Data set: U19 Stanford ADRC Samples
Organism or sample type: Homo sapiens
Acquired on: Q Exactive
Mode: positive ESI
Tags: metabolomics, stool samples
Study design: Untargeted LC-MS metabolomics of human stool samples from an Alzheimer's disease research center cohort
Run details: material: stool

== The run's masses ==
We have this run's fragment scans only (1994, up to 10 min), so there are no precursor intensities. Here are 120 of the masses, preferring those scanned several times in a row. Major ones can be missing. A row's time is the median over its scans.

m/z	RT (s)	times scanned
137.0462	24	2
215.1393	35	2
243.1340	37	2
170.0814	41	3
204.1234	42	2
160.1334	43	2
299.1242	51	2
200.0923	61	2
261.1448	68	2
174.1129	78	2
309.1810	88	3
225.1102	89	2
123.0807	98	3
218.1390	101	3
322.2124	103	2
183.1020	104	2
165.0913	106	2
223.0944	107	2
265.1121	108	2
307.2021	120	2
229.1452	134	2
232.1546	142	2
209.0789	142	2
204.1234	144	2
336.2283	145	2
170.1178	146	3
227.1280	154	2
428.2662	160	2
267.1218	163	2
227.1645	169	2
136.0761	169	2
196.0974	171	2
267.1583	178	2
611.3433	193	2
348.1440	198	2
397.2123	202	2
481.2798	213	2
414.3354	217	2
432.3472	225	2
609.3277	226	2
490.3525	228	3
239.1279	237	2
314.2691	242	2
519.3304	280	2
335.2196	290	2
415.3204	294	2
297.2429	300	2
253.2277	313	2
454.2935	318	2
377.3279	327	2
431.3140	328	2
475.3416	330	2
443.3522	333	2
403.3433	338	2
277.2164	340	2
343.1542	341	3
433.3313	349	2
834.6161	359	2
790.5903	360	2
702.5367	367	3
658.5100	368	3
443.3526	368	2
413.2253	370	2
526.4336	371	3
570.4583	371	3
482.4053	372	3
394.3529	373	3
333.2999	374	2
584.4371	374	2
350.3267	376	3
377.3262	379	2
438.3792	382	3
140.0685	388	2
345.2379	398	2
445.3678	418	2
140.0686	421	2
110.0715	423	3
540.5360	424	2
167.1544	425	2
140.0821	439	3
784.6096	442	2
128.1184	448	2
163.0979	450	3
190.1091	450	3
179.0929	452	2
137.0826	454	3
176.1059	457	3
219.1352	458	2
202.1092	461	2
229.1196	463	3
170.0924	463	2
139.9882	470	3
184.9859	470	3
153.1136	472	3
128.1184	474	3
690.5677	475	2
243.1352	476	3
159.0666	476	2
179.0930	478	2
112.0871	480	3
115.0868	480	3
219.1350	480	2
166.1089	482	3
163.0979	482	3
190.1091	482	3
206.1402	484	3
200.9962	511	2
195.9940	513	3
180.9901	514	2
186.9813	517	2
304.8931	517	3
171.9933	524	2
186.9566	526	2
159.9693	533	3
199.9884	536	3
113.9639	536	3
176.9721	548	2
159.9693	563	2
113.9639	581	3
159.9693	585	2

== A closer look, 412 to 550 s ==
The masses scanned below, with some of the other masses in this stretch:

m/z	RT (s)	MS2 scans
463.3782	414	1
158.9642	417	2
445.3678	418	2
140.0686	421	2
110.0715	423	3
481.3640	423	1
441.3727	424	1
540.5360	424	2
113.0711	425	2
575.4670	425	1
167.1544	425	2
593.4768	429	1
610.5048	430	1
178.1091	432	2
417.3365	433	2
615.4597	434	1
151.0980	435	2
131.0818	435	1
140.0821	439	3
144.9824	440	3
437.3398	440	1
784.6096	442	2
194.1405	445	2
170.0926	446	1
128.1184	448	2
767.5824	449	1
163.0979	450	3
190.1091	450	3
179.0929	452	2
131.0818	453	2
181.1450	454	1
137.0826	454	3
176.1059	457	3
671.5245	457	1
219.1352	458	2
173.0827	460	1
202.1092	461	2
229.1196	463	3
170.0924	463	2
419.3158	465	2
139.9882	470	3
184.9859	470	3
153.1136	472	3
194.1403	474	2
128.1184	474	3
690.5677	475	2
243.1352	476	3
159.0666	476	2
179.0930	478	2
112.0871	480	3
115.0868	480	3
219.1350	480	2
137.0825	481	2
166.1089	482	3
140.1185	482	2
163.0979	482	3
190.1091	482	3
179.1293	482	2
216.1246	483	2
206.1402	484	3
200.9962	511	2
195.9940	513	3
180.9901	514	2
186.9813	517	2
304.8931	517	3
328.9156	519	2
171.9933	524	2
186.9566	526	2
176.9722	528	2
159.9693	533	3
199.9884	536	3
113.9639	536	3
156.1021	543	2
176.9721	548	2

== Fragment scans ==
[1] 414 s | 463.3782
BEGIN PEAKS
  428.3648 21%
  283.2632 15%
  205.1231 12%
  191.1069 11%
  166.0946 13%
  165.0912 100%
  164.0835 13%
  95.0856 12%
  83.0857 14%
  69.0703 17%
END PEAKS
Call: Tentatively Cc1c(C)c2c(c(C)c1O)CCC(C)(CCCC(C)CCCC(C)(O)CCCC(C)(C)O)O2 or a related isomer (C29H50O4, [M+H]+). Estimated probability 0.51. Likely class: Prenol lipids.
Annotated peaks: 69.0703: C5H9+; 83.0857: C6H11+; 95.0856: C7H11+; 164.0835: C10H12O2+•; 165.0912: C10H13O2+; 191.1069: C12H15O2+; 205.1231: C13H17O2+; 283.2632: C18H35O2+; 428.3648: C29H48O2+•
Structure candidates for C29H50O4 [M+H]+, most likely first: Cc1c(C)c2c(c(C)c1O)CCC(C)(CCCC(C)CCCC(C)(O)CCCC(C)(C)O)O2: 14%; Cc1c(C)c2c(c(C)c1O)CCC(C)(CCCC(C)CC(O)CC(C)CCCC(C)(C)O)O2: 5%; other: 81%

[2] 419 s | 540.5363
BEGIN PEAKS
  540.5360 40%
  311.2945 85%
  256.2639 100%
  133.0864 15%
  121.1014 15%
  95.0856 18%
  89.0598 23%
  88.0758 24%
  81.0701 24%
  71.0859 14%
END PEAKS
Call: Tentative composition C34H70NO3+. Estimated probability 0.60.
Annotated peaks: 71.0859: C5H11+; 81.0701: C6H9+; 88.0758: C4H10NO+; 95.0856: C7H11+; 121.1014: C9H13+; 256.2639: C16H34NO+; 311.2945: C20H39O2+; 540.5360: C34H70NO3+ precursor

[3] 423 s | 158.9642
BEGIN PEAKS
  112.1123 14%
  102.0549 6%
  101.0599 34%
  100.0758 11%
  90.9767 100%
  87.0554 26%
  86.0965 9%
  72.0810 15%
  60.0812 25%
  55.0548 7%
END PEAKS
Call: Likely salt cluster ion. A better scan would help confirm this. Estimated probability 0.78.

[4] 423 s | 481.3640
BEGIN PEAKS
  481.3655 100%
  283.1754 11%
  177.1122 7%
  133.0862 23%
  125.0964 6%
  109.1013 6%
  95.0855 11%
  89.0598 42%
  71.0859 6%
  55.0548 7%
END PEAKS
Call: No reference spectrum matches. No formula scored well. Low-mass fragments fit 133.0862 C6H13O3+, 125.0964 C8H13O+, 109.1013 C8H13+, 95.0855 C7H11+, 89.0598 C4H9O2+, 71.0859 C5H11+, 55.0548 C4H7+. Commonly read as 133.0862 (polyethylene glycol unit), 89.0598 (polyethylene glycol unit), though other structures fit.

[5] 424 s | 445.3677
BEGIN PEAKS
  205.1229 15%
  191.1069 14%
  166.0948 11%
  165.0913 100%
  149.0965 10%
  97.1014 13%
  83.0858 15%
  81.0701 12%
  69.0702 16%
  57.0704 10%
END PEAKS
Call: Elutes with scan 1, and the two masses fit one molecule, C29H50O4, as [M+H]+ there and [M+H-H2O]+ here. The ion is then C29H49O3+.
Annotated peaks: 57.0704: C4H9+; 69.0702: C5H9+; 81.0701: C6H9+; 83.0858: C6H11+; 97.1014: C7H13+; 149.0965: C10H13O+; 165.0913: C10H13O2+; 191.1069: C12H15O2+; 205.1229: C13H17O2+
Structure candidates for C29H48O3 [M+H]+, most likely first: Cc1c(C)c2c(c(C)c1O)CC(=O)C(C)(CCCC(C)CCCC(C)CCCC(C)C)O2: 9%; Cc1c(C)c2c(c(C)c1O)CCC(C)(CCCC(C)CCCC(C)CCCC1(C)CO1)O2 (in silico): 7%; Cc1c(C)c2c(c(C)c1O)CCC(C)(CCCC(C)CCCC(C)CCC1OC1(C)C)O2 (in silico): 3%; other: 81%

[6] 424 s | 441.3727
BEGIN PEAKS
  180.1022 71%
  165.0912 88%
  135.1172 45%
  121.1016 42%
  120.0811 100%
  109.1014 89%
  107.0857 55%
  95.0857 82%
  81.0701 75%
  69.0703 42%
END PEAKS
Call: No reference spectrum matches. No formula scored well. Low-mass fragments fit 135.1172 C10H15+, 121.1016 C9H13+, 120.0811 C8H10N+, 109.1014 C8H13+, 107.0857 C8H11+, 95.0857 C7H11+, 81.0701 C6H9+, 69.0703 C5H9+. Commonly read as 120.0811 (phenylalanine immonium), though other structures fit.

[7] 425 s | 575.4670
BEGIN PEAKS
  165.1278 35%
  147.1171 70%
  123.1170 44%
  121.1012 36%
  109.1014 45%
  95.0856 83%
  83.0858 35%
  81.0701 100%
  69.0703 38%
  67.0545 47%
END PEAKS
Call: Tentative composition C36H63O5+. Estimated probability 0.86. Likely class: Glycerolipids.
Annotated peaks: 67.0545: C5H7+; 69.0703: C5H9+; 81.0701: C6H9+; 83.0858: C6H11+; 95.0856: C7H11+; 109.1014: C8H13+; 121.1012: C9H13+; 123.1170: C9H15+; 147.1171: C11H15+; 165.1278: C11H17O+

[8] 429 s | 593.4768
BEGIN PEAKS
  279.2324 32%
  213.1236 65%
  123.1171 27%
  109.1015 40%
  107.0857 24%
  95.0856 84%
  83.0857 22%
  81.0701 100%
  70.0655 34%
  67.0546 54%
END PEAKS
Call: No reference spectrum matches. No formula scored well. Low-mass fragments fit 123.1171 C9H15+, 109.1015 C8H13+, 107.0857 C8H11+, 95.0856 C7H11+, 83.0857 C6H11+, 81.0701 C6H9+, 70.0655 C4H8N+, 67.0546 C5H7+. Commonly read as 70.0655 (proline immonium), though other structures fit.

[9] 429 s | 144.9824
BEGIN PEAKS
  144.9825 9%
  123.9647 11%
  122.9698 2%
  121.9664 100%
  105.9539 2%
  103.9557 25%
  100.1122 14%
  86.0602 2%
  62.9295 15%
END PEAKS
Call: Likely inorganic or metal-containing ion. Estimated probability 0.80.

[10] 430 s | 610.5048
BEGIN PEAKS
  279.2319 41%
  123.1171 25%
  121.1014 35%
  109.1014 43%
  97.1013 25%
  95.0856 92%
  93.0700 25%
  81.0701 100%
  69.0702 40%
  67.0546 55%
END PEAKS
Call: A weak lead: FA 36:4;O4, C36H64O6, [M+NH4]+. Estimated probability 0.51.
Annotated peaks: 67.0546: C5H7+; 69.0702: C5H9+; 81.0701: C6H9+; 93.0700: C7H9+; 95.0856: C7H11+; 97.1013: C7H13+; 109.1014: C8H13+; 121.1014: C9H13+; 123.1171: C9H15+; 279.2319: C18H31O2+

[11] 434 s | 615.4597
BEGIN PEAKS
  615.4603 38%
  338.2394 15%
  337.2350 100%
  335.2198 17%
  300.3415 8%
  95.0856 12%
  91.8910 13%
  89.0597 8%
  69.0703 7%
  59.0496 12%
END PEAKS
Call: Appears at about the same time as scan 10, and the two masses fit one molecule, C36H64O6, as [M+NH4]+ there and [M+Na]+ here. So this ion is probably C36H64NaO6+.
Annotated peaks: 59.0496: C3H7O+; 69.0703: C5H9+; 95.0856: C7H11+; 335.2198: C18H32NaO4+; 337.2350: C18H34NaO4+; 615.4603: C36H64NaO6+ precursor

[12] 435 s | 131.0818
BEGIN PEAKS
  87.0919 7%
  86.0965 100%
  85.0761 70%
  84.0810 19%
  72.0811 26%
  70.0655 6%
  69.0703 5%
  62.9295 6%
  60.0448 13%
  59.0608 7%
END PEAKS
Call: Ion C5H11N2O2+, likely [M+H]+ of C5H10N2O2; structure open.

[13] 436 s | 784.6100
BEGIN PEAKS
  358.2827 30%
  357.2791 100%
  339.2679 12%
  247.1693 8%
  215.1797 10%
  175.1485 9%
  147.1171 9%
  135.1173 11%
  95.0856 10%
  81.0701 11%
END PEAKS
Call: Tentative composition C48H82NO7+. Estimated probability 0.54.
Annotated peaks: 81.0701: C6H9+; 95.0856: C7H11+; 135.1173: C10H15+; 147.1171: C11H15+; 175.1485: C13H19+; 215.1797: C16H23+; 247.1693: C16H23O2+; 339.2679: C24H35O+; 357.2791: C24H37O2+
Structure candidates for C48H78O7 [M+NH4]+, most likely first: CC(CCC(=O)O)C1CCC2C3C(O)CC4CC(OC(=O)CCC(C)C5CCC6C7CCC8CC(O)CCC8(C)C7CC(O)C56C)CCC4(C)C3CCC12C: 15%; CC(CCC(=O)OC1CCC2(C)C(C1)CC(O)C1C2CCC2(C)C(C(C)CCC(=O)O)CCC12)C1CCC2C3C(O)CC4CC(O)CCC4(C)C3CCC12C: 12%; CC(CCC(=O)OC(=O)CCC(C)C1CCC2C3C(O)CC4CC(O)CCC4(C)C3CCC12C)C1CCC2C3C(O)CC4CC(O)CCC4(C)C3CCC12C: 3%; other: 70%

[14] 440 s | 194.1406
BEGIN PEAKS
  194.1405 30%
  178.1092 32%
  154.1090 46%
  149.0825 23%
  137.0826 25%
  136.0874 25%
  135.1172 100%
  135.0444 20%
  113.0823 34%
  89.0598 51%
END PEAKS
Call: Tentative composition C9H16N5+. Estimated probability 0.57.
Annotated peaks: 113.0823: C4H9N4+; 136.0874: C7H10N3+; 137.0826: C6H9N4+; 149.0825: C7H9N4+; 154.1090: C6H12N5+; 178.1092: C8H12N5+; 194.1405: C9H16N5+ precursor

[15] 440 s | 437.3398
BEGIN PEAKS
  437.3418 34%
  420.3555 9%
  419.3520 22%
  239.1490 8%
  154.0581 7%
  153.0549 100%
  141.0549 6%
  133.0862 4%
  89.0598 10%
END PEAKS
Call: Tentative composition C28H46NaO2+. This ion alone may not settle the call. Much of the strong signal is not assigned to this ion.

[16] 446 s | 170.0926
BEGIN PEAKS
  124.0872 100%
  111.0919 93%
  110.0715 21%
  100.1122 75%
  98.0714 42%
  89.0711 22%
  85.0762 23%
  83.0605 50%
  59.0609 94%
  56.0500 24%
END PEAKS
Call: Ion C7H12N3O2+, likely [M+H]+ of C7H11N3O2; structure open. Estimated probability 0.79.
Annotated peaks: 56.0500: C3H6N+; 59.0609: C2H7N2+; 83.0605: C4H7N2+; 85.0762: C4H9N2+; 89.0711: C3H9N2O+; 98.0714: C4H8N3+; 110.0715: C5H8N3+; 111.0919: C6H11N2+; 124.0872: C6H10N3+
Structure candidates, most likely first: 1-Methyl-L-histidine, Cn1cnc(CC(N)C(=O)O)c1 as [M+H]+: 6%; 3-methylhistidine, C[n+]1c[nH]cc1CC(N)C(=O)O as [M+H]+: 6%; 2-(1H-imidazol-5-ylmethylamino)propanoic acid, CC(NCc1cnc[nH]1)C(=O)O as [M+H]+: 4%; other: 84%

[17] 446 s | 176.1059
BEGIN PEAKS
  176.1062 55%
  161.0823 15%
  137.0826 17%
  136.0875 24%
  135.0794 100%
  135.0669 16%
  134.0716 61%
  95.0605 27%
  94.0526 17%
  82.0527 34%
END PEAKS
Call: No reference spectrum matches. No formula scored well. Low-mass fragments fit 161.0823 C8H9N4+, 137.0826 C6H9N4+, 136.0875 C7H10N3+, 135.0669 C6H7N4+, 134.0716 C7H8N3+.

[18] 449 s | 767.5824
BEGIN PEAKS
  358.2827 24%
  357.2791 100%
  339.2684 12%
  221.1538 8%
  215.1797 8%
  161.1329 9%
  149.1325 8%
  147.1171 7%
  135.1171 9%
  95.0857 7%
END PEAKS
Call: Tentatively CC(CCC(=O)OC1CCC2(C)C(CCC3C2CC(O)C2(C)C(C(C)CCC(=O)O)CCC32)C1)C1CCC2C3CCC4CC(O)CCC4(C)C3CC(O)C12C or a related isomer (C48H78O7, [M+H]+). Estimated probability 0.51.
Annotated peaks: 95.0857: C7H11+; 135.1171: C10H15+; 147.1171: C11H15+; 149.1325: C11H17+; 161.1329: C12H17+; 215.1797: C16H23+; 221.1538: C14H21O2+; 339.2684: C24H35O+; 357.2791: C24H37O2+

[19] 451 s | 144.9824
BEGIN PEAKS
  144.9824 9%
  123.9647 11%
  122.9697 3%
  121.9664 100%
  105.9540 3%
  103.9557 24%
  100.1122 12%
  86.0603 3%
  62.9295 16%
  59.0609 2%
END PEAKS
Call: Likely inorganic or metal-containing ion. Estimated probability 0.80.

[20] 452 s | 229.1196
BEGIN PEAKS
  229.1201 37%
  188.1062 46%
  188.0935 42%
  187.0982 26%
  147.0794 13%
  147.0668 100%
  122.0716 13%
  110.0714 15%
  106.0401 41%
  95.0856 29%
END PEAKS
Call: Tentative composition C11H13N6+. A better scan would help confirm this. Estimated probability 0.81.
Annotated peaks: 95.0856: C7H11+; 106.0401: C5H4N3+; 110.0714: C5H8N3+; 122.0716: C6H8N3+; 147.0668: C7H7N4+; 147.0794: C8H9N3+•; 187.0982: C10H11N4+; 188.0935: C9H10N5+; 188.1062: C10H12N4+•; 229.1201: C11H13N6+ precursor

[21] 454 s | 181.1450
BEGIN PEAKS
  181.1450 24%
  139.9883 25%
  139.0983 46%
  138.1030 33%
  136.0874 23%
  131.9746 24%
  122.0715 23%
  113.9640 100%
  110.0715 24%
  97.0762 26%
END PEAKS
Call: The ion is C9H17N4+. This ion alone may not settle the call. Estimated probability 0.95.
Annotated peaks: 97.0762: C5H9N2+; 110.0715: C5H8N3+; 122.0715: C6H8N3+; 136.0874: C7H10N3+; 138.1030: C7H12N3+; 139.0983: C6H11N4+; 181.1450: C9H17N4+ precursor

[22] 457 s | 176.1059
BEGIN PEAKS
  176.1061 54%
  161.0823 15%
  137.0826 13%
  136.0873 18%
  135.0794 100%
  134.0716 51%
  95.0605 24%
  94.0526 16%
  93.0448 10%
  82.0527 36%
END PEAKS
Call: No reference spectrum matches. No formula scored well. Low-mass fragments fit 161.0823 C8H9N4+, 137.0826 C6H9N4+, 136.0873 C7H10N3+, 134.0716 C7H8N3+.

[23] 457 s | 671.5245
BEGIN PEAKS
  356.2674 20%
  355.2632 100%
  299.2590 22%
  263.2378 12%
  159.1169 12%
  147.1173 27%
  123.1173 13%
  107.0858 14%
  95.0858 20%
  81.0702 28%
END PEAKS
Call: Tentatively cholic acid-C18:2, CCCCCC=CCC=CCCCCCCCC(=O)OC1CCC2(C)C(C1)CC(O)C1C2CC(O)C2(C)C(C(C)CCC(=O)O)CCC12 or a related isomer (C42H70O6, [M+H]+). Estimated probability 0.58.
Annotated peaks: 81.0702: C6H9+; 95.0858: C7H11+; 107.0858: C8H11+; 123.1173: C9H15+; 147.1173: C11H15+; 159.1169: C12H15+; 263.2378: C18H31O+; 299.2590: C18H35O3+; 355.2632: C24H35O2+
Structure candidates for C42H70O6 [M+H]+, most likely first: cholic acid-C18:2, CCCCCC=CCC=CCCCCCCCC(=O)OC1CCC2(C)C(C1)CC(O)C1C2CC(O)C2(C)C(C(C)CCC(=O)O)CCC12: 19%; other: 81%

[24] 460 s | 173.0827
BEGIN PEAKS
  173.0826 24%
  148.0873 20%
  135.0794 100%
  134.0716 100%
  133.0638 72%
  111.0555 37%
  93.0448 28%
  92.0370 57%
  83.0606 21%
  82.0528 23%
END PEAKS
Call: Tentative composition C9H9N4+. Possibly formed in the source. Estimated probability 0.87.
Annotated peaks: 92.0370: C5H4N2+•; 93.0448: C5H5N2+; 133.0638: C7H7N3+•; 134.0716: C7H8N3+; 173.0826: C9H9N4+ precursor

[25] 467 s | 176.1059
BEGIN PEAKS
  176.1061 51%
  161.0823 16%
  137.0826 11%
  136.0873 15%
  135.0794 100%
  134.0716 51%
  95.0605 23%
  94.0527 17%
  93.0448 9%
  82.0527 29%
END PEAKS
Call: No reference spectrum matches. No formula scored well. Low-mass fragments fit 161.0823 C8H9N4+, 137.0826 C6H9N4+, 136.0873 C7H10N3+, 134.0716 C7H8N3+.

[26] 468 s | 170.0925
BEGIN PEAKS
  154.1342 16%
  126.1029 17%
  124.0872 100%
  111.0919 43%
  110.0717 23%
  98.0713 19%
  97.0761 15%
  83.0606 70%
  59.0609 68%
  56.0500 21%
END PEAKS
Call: Ion C7H12N3O2+, likely [M+H]+ of C7H11N3O2; structure open. Estimated probability 0.79.
Annotated peaks: 56.0500: C3H6N+; 59.0609: C2H7N2+; 83.0606: C4H7N2+; 97.0761: C5H9N2+; 98.0713: C4H8N3+; 110.0717: C5H8N3+; 111.0919: C6H11N2+; 124.0872: C6H10N3+; 126.1029: C6H12N3+
Structure candidates, most likely first: 1-Methyl-L-histidine, Cn1cnc(CC(N)C(=O)O)c1 as [M+H]+: 6%; 3-methylhistidine, C[n+]1c[nH]cc1CC(N)C(=O)O as [M+H]+: 6%; 2-(1H-imidazol-5-ylmethylamino)propanoic acid, CC(NCc1cnc[nH]1)C(=O)O as [M+H]+: 4%; other: 84%

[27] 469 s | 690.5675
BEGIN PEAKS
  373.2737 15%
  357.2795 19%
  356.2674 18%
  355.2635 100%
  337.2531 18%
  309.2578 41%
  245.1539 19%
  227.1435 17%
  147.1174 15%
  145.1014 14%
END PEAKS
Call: Ion C42H76NO6+, likely [M+NH4]+ of C42H72O6; structure open. Estimated probability 0.78. Likely class: Steroids and steroid derivatives.
Annotated peaks: 145.1014: C11H13+; 147.1174: C11H15+; 227.1435: C16H19O+; 245.1539: C16H21O2+; 309.2578: C23H33+; 337.2531: C24H33O+; 355.2635: C24H35O2+; 357.2795: C24H37O2+; 373.2737: C24H37O3+
Structure candidates for C42H72O6 [M+NH4]+, most likely first: CCCCCCCCC=CCCCCCCCC(=O)OC1CCC2(C)C(C1)CC(O)C1C2CC(O)C2(C)C(C(C)CCC(=O)O)CCC12: 12%; CCCCCCC(O)CCCCCCCCCCC(=O)OC1CCC2(C)C(CCC3C2CC(=O)C2(C)C(C(C)CCC(=O)O)CCC32)C1 (in silico): 5%; other: 83%

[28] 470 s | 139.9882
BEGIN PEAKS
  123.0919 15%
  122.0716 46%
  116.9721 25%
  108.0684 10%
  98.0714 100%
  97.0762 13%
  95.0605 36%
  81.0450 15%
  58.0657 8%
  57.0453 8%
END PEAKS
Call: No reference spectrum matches. No formula scored well.

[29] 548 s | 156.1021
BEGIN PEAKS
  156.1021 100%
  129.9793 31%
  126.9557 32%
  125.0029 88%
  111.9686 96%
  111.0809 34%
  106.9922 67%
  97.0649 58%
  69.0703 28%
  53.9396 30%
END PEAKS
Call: Ion C8H14NO2+, likely [M+H]+ of C8H13NO2; structure open.

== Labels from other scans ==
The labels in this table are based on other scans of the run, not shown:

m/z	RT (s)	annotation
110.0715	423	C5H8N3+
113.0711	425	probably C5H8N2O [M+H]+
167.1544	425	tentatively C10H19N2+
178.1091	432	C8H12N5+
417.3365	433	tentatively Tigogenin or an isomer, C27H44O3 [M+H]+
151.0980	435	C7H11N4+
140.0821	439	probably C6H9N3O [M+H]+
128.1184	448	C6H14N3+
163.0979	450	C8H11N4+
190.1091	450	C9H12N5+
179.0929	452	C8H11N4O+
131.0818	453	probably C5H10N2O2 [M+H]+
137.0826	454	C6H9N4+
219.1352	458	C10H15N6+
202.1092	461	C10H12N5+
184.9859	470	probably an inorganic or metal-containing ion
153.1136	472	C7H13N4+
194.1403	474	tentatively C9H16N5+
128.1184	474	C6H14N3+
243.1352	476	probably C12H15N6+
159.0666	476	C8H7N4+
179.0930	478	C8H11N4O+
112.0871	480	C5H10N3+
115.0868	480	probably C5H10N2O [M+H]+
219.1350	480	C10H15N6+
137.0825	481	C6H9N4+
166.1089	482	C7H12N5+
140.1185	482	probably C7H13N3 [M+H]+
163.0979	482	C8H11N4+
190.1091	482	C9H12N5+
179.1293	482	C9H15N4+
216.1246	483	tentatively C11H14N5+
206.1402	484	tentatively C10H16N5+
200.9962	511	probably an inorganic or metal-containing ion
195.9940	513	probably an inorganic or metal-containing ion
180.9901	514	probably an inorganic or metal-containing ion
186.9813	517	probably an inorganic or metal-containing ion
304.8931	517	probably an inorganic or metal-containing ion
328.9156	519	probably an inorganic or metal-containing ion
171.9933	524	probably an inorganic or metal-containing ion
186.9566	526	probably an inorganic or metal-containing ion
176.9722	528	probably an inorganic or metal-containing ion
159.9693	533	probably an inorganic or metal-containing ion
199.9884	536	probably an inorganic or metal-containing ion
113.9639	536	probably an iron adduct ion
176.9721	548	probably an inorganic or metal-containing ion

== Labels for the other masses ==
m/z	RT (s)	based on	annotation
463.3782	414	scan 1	tentatively Cc1c(C)c2c(c(C)c1O)CCC(C)(CCCC(C)CCCC(C)(O)CCCC(C)(C)O)O2 or an isomer, C29H50O4 [M+H]+
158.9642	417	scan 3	probably a salt cluster ion
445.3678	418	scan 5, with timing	probably [M+H-H2O]+ of the molecule that gives 463.3782 (C29H50O4)
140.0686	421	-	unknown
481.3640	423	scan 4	unknown
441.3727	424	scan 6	unknown
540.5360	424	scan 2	tentatively C34H70NO3+
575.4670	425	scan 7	tentatively C36H63O5+
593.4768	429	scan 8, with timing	probably [M+H]+ of the molecule that gives 610.5048 (tentatively FA 36:4;O4)
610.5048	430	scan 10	tentatively FA 36:4;O4, C36H64O6 [M+NH4]+
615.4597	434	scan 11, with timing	probably [M+Na]+ of the molecule that gives 610.5048 (tentatively FA 36:4;O4)
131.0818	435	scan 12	probably C5H10N2O2 [M+H]+
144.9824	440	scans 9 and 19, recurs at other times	probably an inorganic or metal-containing ion (perhaps background, or a peak's tail)
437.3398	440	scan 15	tentatively C28H46NaO2+ (the spectrum may be mixed)
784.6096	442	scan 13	tentatively C48H82NO7+
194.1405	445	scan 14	tentatively C9H16N5+
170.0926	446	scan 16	probably C7H11N3O2 [M+H]+
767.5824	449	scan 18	tentatively CC(CCC(=O)OC1CCC2(C)C(CCC3C2CC(O)C2(C)C(C(C)CCC(=O)O)CCC32)C1)C1CCC2C3CCC4CC(O)CCC4(C)C3CC(O)C12C or an isomer, C48H78O7 [M+H]+
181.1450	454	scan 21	probably C9H17N4+
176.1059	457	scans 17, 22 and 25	unknown
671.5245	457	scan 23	tentatively cholic acid-C18:2 or an isomer, C42H70O6 [M+H]+
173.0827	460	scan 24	tentatively C9H9N4+
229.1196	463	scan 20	tentatively C11H13N6+
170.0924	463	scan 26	probably C7H11N3O2 [M+H]+
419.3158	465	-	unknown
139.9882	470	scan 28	unknown
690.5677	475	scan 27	probably C42H72O6 [M+NH4]+
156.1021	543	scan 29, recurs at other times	probably C8H13NO2 [M+H]+ (perhaps background, or a peak's tail)

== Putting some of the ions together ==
- At 414 s, 2 masses probably come from one molecule, tentatively Cc1c(C)c2c(c(C)c1O)CCC(C)(CCCC(C)CCCC(C)(O)CCCC(C)(C)O)O2 or an isomer (C29H50O4): 463.3782 [M+H]+ and 445.3678 [M+H-H2O]+.
- At 430 s, 3 masses probably come from one molecule, tentatively FA 36:4;O4 (C36H64O6): 610.5048 [M+NH4]+, 593.4768 [M+H]+ and 615.4597 [M+Na]+.